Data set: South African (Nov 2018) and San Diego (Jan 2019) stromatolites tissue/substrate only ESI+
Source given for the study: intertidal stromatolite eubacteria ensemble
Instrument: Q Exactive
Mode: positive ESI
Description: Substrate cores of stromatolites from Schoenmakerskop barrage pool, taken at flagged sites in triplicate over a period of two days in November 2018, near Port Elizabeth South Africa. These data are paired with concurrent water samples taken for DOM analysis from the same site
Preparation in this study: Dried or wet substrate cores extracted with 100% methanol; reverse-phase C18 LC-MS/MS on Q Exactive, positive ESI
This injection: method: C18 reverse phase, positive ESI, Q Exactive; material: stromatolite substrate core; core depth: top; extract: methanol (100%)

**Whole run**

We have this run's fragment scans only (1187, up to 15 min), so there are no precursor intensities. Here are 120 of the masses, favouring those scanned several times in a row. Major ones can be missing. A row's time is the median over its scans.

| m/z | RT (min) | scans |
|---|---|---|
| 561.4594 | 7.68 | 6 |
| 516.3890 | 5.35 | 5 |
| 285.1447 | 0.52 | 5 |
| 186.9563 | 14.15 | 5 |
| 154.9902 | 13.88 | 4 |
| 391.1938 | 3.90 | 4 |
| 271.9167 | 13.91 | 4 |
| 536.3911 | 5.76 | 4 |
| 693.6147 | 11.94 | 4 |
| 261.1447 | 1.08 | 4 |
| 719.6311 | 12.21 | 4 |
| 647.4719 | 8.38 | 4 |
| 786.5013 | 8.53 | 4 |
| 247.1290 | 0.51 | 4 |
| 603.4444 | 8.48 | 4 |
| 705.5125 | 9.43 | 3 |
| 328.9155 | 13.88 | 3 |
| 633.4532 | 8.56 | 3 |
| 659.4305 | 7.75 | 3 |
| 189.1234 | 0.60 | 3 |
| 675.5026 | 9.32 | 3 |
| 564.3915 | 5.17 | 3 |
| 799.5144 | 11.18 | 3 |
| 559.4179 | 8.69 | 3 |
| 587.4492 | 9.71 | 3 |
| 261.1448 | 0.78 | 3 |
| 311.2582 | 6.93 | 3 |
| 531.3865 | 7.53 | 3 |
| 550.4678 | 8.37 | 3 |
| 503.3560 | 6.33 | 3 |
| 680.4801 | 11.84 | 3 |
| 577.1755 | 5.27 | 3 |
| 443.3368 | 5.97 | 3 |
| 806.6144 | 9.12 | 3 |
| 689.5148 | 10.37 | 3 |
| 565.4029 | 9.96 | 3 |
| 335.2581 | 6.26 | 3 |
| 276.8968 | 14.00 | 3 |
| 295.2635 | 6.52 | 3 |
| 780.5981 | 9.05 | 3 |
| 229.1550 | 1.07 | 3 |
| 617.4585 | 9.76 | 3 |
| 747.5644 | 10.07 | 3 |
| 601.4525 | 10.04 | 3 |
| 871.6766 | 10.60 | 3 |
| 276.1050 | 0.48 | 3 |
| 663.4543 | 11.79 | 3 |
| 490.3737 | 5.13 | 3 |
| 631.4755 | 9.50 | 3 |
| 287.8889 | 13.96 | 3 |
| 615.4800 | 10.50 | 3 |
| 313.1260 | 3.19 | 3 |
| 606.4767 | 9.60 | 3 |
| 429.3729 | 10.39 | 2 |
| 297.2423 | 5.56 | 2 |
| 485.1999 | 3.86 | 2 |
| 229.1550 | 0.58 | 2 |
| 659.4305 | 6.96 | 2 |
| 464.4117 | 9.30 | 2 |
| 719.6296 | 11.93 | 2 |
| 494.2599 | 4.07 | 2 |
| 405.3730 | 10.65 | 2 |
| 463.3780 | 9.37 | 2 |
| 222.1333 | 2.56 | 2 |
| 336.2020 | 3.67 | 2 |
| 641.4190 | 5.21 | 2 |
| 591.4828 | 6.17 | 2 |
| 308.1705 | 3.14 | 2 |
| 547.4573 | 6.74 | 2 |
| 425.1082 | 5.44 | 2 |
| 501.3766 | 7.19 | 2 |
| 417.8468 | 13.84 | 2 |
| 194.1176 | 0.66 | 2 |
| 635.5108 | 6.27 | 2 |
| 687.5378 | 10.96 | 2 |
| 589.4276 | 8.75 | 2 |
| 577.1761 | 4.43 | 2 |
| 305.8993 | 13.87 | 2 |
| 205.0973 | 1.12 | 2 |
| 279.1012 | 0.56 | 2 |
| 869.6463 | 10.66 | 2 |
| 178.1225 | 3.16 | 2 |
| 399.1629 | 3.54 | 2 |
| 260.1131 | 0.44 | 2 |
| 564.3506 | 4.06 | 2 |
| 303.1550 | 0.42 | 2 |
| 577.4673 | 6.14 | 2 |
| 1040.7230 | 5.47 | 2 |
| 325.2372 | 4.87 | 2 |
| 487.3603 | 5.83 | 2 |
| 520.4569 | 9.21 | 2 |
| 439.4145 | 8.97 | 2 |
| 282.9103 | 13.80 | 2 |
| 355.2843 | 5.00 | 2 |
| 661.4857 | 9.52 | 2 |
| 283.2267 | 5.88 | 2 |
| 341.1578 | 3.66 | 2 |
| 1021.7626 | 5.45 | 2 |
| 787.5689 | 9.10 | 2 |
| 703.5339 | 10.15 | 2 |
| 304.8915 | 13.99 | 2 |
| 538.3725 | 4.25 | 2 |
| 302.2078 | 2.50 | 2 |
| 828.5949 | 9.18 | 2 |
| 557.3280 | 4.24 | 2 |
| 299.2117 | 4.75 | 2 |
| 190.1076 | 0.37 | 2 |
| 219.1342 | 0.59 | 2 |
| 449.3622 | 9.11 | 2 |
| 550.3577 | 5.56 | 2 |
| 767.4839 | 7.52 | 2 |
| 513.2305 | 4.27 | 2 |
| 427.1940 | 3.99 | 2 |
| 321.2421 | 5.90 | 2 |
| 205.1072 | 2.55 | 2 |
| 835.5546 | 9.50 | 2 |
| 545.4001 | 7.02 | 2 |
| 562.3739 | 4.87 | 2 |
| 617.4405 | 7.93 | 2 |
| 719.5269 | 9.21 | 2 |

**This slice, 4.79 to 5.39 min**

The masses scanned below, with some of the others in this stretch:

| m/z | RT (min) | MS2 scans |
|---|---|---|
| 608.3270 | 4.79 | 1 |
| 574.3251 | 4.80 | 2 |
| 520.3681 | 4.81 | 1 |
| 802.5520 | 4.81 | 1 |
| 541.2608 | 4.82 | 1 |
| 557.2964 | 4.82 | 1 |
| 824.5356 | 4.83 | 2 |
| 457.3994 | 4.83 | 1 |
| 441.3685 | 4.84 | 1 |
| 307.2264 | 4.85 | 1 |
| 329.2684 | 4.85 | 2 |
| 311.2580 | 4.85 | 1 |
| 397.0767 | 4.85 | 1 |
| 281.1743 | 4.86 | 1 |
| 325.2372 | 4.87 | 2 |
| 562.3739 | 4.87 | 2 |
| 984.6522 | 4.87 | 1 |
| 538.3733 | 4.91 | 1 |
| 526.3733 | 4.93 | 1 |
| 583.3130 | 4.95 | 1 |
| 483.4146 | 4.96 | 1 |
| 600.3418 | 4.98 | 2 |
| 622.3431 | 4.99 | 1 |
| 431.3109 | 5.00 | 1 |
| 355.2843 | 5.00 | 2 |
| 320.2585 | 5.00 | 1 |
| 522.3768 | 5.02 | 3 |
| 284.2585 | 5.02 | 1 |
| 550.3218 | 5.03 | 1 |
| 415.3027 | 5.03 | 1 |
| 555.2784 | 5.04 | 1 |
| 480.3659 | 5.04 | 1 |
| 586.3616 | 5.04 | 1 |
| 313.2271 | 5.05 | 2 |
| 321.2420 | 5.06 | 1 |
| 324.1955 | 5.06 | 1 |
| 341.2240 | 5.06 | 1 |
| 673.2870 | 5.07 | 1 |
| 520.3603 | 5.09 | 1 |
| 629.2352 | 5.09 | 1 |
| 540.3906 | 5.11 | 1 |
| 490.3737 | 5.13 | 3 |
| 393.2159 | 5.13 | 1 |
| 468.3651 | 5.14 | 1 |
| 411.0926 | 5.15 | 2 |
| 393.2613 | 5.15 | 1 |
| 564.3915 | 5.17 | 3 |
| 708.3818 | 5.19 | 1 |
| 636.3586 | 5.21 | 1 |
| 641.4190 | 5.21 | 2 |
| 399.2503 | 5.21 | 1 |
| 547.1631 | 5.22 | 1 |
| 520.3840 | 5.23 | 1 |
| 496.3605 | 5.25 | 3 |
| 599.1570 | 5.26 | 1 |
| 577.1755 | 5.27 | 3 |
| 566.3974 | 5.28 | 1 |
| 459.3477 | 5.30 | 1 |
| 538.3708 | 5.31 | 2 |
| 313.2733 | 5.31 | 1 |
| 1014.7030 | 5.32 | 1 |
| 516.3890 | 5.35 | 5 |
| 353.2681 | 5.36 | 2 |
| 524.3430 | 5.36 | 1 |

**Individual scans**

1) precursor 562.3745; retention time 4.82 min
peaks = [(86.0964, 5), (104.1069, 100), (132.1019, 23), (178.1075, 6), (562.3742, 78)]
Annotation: Tentatively LDGCC 22:6, CCC=CCC=CCC=CCC=CCC=CCC=CCCC(=O)OCC(O)COC(OCC[N+](C)(C)C)C(=O)[O-] or a related isomer (C32H51NO7, [M+H]+). Confidence 0.66.

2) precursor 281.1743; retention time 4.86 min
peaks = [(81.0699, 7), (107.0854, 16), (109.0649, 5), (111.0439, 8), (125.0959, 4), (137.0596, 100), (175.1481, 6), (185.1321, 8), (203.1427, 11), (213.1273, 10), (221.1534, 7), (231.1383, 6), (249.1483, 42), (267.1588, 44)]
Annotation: Likely formula C16H24O4 ([M+H]+, ion C16H25O4+). Confidence 0.86.

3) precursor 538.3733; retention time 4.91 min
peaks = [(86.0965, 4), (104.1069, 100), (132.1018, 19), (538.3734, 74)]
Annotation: Best ion formula, uncertain: C28H53NNaO7+. This ion alone may not settle the call. Confidence 0.54.

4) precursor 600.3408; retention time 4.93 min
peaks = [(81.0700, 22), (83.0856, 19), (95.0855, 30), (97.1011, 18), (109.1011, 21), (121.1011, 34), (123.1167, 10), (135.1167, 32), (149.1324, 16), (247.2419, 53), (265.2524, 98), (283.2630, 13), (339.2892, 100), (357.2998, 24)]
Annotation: A weak lead: SQMG 18:1, C27H50O11S, [M+NH4]+. Confidence 0.57.

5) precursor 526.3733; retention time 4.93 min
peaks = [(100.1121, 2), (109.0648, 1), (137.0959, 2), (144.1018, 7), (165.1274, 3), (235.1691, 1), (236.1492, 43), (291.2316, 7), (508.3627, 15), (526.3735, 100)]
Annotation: Likely formula C29H51NO7 ([M+H]+, ion C29H52NO7+). Confidence 0.71.

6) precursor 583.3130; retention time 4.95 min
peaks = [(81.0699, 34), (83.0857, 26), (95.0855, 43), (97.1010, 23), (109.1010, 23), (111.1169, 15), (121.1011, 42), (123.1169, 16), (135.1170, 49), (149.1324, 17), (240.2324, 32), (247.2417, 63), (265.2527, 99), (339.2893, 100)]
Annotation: Appears at about the same time as scan 4, and the two masses fit one molecule, C27H50O11S, as [M+NH4]+ there and [M+H]+ here. A weak lead: SQMG 18:1, C27H50O11S, [M+H]+. Confidence 0.55.

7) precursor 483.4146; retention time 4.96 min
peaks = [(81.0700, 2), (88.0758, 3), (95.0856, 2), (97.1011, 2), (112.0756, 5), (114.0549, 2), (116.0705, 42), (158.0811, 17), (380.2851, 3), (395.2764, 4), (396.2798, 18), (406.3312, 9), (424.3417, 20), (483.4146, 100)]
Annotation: Best ion formula, uncertain: C28H55N2O4+. Confidence 0.70.

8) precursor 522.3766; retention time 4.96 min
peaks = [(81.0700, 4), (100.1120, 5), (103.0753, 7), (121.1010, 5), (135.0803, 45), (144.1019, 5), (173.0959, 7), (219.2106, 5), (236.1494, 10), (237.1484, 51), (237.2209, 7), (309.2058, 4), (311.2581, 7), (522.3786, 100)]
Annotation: [M+H]+ of LDGTS 20:4, C30H51NO6 (rule-based lipid annotation).

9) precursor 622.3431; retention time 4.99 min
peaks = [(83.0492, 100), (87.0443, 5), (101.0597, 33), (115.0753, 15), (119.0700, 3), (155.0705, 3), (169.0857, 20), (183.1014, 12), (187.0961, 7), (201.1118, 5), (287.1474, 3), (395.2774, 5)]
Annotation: Likely formula C29H48O13 ([M+NH4]+, ion C29H52NO13+). Confidence 0.97.

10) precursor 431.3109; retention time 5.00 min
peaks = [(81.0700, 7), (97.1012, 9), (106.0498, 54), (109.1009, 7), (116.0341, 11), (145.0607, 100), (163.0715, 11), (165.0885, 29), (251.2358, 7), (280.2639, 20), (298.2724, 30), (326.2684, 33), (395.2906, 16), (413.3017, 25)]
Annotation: Likely formula C22H42N2O6 ([M+H]+, ion C22H43N2O6+). Confidence 0.96.

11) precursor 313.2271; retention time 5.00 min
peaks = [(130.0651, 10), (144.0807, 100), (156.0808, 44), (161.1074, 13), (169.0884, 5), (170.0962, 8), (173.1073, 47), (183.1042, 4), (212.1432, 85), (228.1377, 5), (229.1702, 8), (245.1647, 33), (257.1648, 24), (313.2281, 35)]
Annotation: Likely formula C20H28N2O ([M+H]+, ion C20H29N2O+). Confidence 0.98.

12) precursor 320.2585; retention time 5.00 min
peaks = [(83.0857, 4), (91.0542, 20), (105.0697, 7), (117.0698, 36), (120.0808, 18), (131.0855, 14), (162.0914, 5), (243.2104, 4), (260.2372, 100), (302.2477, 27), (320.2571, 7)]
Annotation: Likely formula C20H33NO2 ([M+H]+, ion C20H34NO2+). Confidence 0.99. Class: Benzene and substituted derivatives.
Ranked candidates for C20H33NO2 [M+H]+:
- CCCCCCCCCC(O)C(Cc1ccccc1)NC(C)=O (in silico) 0.22
- not listed 0.78

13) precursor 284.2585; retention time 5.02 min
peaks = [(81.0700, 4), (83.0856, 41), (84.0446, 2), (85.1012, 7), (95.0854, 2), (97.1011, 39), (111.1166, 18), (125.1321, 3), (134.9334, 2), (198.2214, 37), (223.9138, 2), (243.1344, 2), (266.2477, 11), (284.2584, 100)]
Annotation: Likely formula C17H33NO2 ([M+H]+, ion C17H34NO2+). Confidence 0.71.
Ranked candidates for C17H33NO2 [M+H]+:
- N-(13-hydroxytridecyl)-2-methylprop-2-enamide, C=C(C)C(=O)NCCCCCCCCCCCCCO 0.16
- not listed 0.84

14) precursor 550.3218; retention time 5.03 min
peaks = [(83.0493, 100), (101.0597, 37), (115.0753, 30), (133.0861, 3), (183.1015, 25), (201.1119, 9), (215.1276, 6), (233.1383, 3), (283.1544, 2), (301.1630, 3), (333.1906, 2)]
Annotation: Likely formula C26H44O11 ([M+NH4]+, ion C26H48NO11+). Confidence 0.98.

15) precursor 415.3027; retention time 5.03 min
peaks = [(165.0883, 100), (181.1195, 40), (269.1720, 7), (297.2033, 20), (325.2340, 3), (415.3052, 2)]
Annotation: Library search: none. Formula: undetermined.

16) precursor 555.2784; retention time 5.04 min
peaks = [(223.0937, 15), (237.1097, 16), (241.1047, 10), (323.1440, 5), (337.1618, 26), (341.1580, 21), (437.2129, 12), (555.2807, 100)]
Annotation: Comes out with scan 14, and the two masses fit one molecule, C26H44O11, as [M+NH4]+ there and [M+Na]+ here. That would make the ion C26H44NaO11+.

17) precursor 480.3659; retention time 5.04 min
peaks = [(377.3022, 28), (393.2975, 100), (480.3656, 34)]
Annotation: Best ion formula, uncertain: C26H51NNaO5+. Confidence 0.51.

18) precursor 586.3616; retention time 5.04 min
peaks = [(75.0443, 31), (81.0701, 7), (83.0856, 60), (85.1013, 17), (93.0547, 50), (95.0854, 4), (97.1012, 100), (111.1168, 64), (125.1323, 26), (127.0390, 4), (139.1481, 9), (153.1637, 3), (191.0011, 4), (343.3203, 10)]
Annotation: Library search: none. Formula: undetermined. Small ions: 111.1168 C8H15+, 97.1012 C7H13+, 93.0547 C3H9O3+, 83.0856 C6H11+, 75.0443 C3H7O2+.

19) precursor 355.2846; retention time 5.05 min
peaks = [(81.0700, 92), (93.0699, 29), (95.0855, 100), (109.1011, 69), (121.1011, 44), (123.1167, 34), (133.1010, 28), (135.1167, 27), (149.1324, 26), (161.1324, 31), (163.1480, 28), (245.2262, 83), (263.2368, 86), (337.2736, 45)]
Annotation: Likely formula C21H38O4 ([M+H]+, ion C21H39O4+). Confidence 0.95.

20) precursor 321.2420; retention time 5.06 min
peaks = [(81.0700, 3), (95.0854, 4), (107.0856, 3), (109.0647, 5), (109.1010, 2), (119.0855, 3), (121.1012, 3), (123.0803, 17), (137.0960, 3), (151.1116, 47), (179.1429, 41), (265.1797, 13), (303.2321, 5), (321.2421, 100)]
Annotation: Ion formula C20H33O3+; adduct and structure open. Confidence 1.00.

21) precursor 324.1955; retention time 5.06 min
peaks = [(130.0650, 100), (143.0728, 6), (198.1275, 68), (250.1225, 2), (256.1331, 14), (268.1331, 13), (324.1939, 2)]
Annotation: Best ion formula, uncertain: C21H26NO2+. Confidence 0.84.

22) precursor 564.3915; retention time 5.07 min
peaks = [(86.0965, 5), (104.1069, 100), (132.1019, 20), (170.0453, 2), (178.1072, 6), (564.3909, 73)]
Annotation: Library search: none. Candidate ion formulas, none certain: C32H54NO7+, score 0.24. Small ions: 132.1019 C6H14NO2+, 104.1069 C5H14NO+, 86.0965 C5H12N+.

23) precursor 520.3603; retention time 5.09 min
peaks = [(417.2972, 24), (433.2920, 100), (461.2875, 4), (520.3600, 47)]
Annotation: Best ion formula, uncertain: C28H51NNaO6+. A better scan would help confirm this. Confidence 0.79.

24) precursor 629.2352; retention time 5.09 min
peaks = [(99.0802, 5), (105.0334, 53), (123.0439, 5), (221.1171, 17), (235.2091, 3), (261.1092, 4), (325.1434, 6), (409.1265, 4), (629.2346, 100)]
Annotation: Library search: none. Candidate ion formulas, none certain: C34H38NaO10+, score 0.43. Small ions: 123.0439 C7H7O2+, 99.0802 C6H11O+.

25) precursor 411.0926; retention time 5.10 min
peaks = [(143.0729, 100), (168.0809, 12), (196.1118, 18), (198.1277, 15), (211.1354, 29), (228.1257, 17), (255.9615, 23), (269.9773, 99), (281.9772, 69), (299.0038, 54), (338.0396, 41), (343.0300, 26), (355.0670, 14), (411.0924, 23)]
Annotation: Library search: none. Candidate ion formulas, none certain: C22H20ClN2O2S+, score 0.81. The first would be C22H19ClN2O2S as [M+H]+. Precursor loses C5H8 to 343.0300.

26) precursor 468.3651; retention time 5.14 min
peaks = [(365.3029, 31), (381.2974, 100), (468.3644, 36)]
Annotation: Best ion formula, uncertain: C25H51NNaO5+. A better scan would help confirm this. Confidence 0.68.

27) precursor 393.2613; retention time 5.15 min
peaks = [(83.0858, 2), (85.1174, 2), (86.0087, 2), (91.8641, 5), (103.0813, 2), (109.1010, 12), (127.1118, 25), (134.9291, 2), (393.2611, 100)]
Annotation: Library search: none. Candidate ion formulas, none certain: C21H38NaO5+, score 0.10. Small ions: 127.1118 C8H15O+, 109.1010 C8H13+, 83.0858 C6H11+.

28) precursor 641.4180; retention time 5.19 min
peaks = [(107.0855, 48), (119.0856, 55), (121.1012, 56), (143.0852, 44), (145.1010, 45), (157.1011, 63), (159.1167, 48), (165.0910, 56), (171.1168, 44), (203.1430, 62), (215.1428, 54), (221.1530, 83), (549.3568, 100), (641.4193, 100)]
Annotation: Ion formula C42H57O5+; adduct and structure open. Confidence 0.95.
Ranked candidates for C42H58O6 [M+H-H2O]+:
- Fucoxanthin, CC(=O)OC1CC(C)(C)C(=C=CC(C)=CC=CC(C)=CC=CC=C(C)C=CC=C(C)C(=O)CC23OC2(C)CC(O)CC3(C)C)C(C)(O)C1 0.23
- not listed 0.77

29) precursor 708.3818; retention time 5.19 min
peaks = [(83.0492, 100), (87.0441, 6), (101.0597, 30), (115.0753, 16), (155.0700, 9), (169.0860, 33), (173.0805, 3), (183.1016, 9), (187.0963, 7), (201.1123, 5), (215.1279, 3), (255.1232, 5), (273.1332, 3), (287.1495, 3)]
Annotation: Likely formula C33H54O15 ([M+NH4]+, ion C33H58NO15+). Confidence 0.97.

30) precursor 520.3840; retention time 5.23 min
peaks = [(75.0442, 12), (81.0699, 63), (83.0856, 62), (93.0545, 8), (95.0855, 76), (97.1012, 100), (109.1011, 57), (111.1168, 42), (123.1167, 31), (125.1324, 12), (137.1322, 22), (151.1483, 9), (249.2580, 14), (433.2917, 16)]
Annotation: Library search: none. Candidate ion formulas, none certain: C27H54NO8+, score 0.79. Small ions: 109.1011 C8H13+, 97.1012 C7H13+, 95.0855 C7H11+, 83.0856 C6H11+, 81.0699 C6H9+.

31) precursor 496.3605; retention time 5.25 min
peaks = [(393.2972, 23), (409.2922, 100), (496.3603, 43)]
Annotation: Best ion formula, uncertain: C26H51NNaO6+. A better scan would help confirm this. Confidence 0.73.

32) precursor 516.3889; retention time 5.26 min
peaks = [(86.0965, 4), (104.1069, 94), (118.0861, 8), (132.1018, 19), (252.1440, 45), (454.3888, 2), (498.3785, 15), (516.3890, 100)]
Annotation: Likely LDGCC 18:1, CCCCCCCCC=CCCCCCCCC(=O)OCC(O)COC(OCC[N+](C)(C)C)C(=O)[O-] or a close isomer (C28H53NO7, [M+H]+). Confidence 0.78.
Ranked candidates for C28H53NO7 [M+H]+:
- LDGCC 18:1, CCCCCCCCC=CCCCCCCCC(=O)OCC(O)COC(OCC[N+](C)(C)C)C(=O)[O-] 0.41
- not listed 0.59

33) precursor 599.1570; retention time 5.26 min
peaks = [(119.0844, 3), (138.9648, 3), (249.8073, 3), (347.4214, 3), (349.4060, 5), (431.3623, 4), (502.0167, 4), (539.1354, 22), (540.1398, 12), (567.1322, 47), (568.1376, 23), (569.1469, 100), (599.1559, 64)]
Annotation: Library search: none. Formula: undetermined. Precursor loses CH2O to 569.1469, CH4O to 567.1322, C2H4O2 to 539.1354.

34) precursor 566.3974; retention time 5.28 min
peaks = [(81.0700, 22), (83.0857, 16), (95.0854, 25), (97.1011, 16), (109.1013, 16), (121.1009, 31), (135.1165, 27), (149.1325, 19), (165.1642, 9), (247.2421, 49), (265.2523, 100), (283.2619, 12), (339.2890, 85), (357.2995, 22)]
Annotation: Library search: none. Candidate ion formulas, none certain: C32H57NO5P+, score 0.24. Small ions: 149.1325 C11H17+, 135.1165 C10H15+, 121.1009 C9H13+, 95.0854 C7H11+, 81.0700 C6H9+.

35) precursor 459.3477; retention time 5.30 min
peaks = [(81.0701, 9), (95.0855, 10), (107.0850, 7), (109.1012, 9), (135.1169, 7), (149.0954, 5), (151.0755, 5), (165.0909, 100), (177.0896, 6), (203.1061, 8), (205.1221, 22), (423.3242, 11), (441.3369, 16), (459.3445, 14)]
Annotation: Ion formula C29H47O4+; adduct and structure open. Confidence 1.00.

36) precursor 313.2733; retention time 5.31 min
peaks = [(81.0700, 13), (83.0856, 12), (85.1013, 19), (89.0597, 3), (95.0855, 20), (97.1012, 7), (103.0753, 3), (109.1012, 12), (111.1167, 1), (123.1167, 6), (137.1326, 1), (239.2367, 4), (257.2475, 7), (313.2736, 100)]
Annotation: Ion formula C19H37O3+; adduct and structure open. Confidence 1.00.

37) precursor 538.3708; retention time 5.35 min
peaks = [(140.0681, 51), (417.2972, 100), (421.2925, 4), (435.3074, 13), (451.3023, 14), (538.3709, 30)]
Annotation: Comes out with scan 32, and together they fit one molecule, C28H53NO7, as [M+H]+ there and [M+Na]+ here. So this ion is probably C28H53NNaO7+.

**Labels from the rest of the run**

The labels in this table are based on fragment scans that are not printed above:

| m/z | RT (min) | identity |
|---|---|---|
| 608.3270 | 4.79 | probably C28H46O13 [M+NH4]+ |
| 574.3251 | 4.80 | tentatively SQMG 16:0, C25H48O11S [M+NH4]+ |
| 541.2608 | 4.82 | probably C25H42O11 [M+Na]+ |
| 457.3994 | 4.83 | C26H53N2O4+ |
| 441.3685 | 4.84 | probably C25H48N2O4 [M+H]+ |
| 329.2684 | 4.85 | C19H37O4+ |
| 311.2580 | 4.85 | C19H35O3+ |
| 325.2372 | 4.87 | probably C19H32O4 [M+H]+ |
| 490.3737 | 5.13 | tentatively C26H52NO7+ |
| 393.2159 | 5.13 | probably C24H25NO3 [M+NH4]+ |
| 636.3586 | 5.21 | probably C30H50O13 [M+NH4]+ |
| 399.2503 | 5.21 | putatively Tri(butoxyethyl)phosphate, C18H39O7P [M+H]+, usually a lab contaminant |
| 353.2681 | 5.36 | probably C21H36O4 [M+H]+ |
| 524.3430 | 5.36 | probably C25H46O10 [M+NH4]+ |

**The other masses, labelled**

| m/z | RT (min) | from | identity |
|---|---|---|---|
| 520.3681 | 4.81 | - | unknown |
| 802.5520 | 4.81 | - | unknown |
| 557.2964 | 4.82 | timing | probably [M+H]+ of the molecule that gives 574.3251 (tentatively SQMG 16:0) |
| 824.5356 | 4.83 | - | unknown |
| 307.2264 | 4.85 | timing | probably [M+H-H2O]+ of the molecule that gives 325.2372 (C19H32O4) |
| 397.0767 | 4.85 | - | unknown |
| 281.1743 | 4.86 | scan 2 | probably C16H24O4 [M+H]+ |
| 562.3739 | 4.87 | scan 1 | tentatively LDGCC 22:6 or an isomer, C32H51NO7 [M+H]+ |
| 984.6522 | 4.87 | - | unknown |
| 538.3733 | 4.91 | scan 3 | tentatively C28H53NNaO7+ |
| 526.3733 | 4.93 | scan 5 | probably C29H51NO7 [M+H]+ |
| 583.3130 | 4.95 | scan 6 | tentatively SQMG 18:1, C27H50O11S [M+H]+ |
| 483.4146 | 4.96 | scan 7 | tentatively C28H55N2O4+ |
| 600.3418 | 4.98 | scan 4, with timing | probably [M+NH4]+ of the molecule that gives 583.3130 (tentatively SQMG 18:1) |
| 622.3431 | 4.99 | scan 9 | probably C29H48O13 [M+NH4]+ |
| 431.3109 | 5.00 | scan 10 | probably C22H42N2O6 [M+H]+ |
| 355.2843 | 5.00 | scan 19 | probably C21H38O4 [M+H]+ |
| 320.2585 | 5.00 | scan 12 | probably C20H33NO2 [M+H]+ |
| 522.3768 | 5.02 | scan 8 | LDGTS 20:4, C30H51NO6 [M+H]+ |
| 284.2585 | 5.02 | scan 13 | probably C17H33NO2 [M+H]+ |
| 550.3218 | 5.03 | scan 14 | probably C26H44O11 [M+NH4]+ |
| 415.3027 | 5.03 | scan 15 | unknown |
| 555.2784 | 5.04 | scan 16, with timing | probably [M+Na]+ of the molecule that gives 550.3218 (C26H44O11) |
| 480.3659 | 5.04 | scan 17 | tentatively C26H51NNaO5+ |
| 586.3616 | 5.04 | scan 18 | unknown |
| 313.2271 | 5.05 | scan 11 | probably C20H28N2O [M+H]+ |
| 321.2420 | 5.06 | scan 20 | C20H33O3+ |
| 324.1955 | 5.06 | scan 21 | tentatively C21H26NO2+ |
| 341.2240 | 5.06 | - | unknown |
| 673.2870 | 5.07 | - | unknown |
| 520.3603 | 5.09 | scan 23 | tentatively C28H51NNaO6+ |
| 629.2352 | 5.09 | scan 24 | unknown |
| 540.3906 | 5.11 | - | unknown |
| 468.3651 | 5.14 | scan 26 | tentatively C25H51NNaO5+ |
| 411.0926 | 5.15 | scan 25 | unknown |
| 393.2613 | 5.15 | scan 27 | unknown |
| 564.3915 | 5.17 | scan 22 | unknown |
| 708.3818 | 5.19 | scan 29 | probably C33H54O15 [M+NH4]+ |
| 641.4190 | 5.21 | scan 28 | C42H57O5+ |
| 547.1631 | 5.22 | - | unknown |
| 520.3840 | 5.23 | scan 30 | unknown |
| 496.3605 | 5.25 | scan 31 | tentatively C26H51NNaO6+ |
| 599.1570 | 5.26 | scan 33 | unknown |
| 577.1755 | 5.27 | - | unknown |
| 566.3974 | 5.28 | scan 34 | unknown |
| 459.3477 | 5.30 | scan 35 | C29H47O4+ |
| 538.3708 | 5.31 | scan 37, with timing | probably [M+Na]+ of the molecule that gives 516.3890 (likely LDGCC 18:1 or an isomer) |
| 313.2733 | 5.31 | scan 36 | C19H37O3+ |
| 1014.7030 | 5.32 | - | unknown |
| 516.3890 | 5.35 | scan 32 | likely LDGCC 18:1 or an isomer, C28H53NO7 [M+H]+ |

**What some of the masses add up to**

- At 4.80 min, 2 masses probably come from one molecule, tentatively SQMG 16:0 (C25H48O11S): 574.3251 [M+NH4]+ and 557.2964 [M+H]+.
- At 4.87 min, 2 masses probably come from one molecule, C19H32O4: 325.2372 [M+H]+ and 307.2264 [M+H-H2O]+.
- At 4.95 min, 2 masses probably come from one molecule, tentatively SQMG 18:1 (C27H50O11S): 583.3130 [M+H]+ and 600.3418 [M+NH4]+.
- At 5.03 min, 2 masses probably come from one molecule, C26H44O11: 550.3218 [M+NH4]+ and 555.2784 [M+Na]+.
- At 5.35 min, 2 masses probably come from one molecule, likely LDGCC 18:1 or an isomer (C28H53NO7): 516.3890 [M+H]+ and 538.3708 [M+Na]+.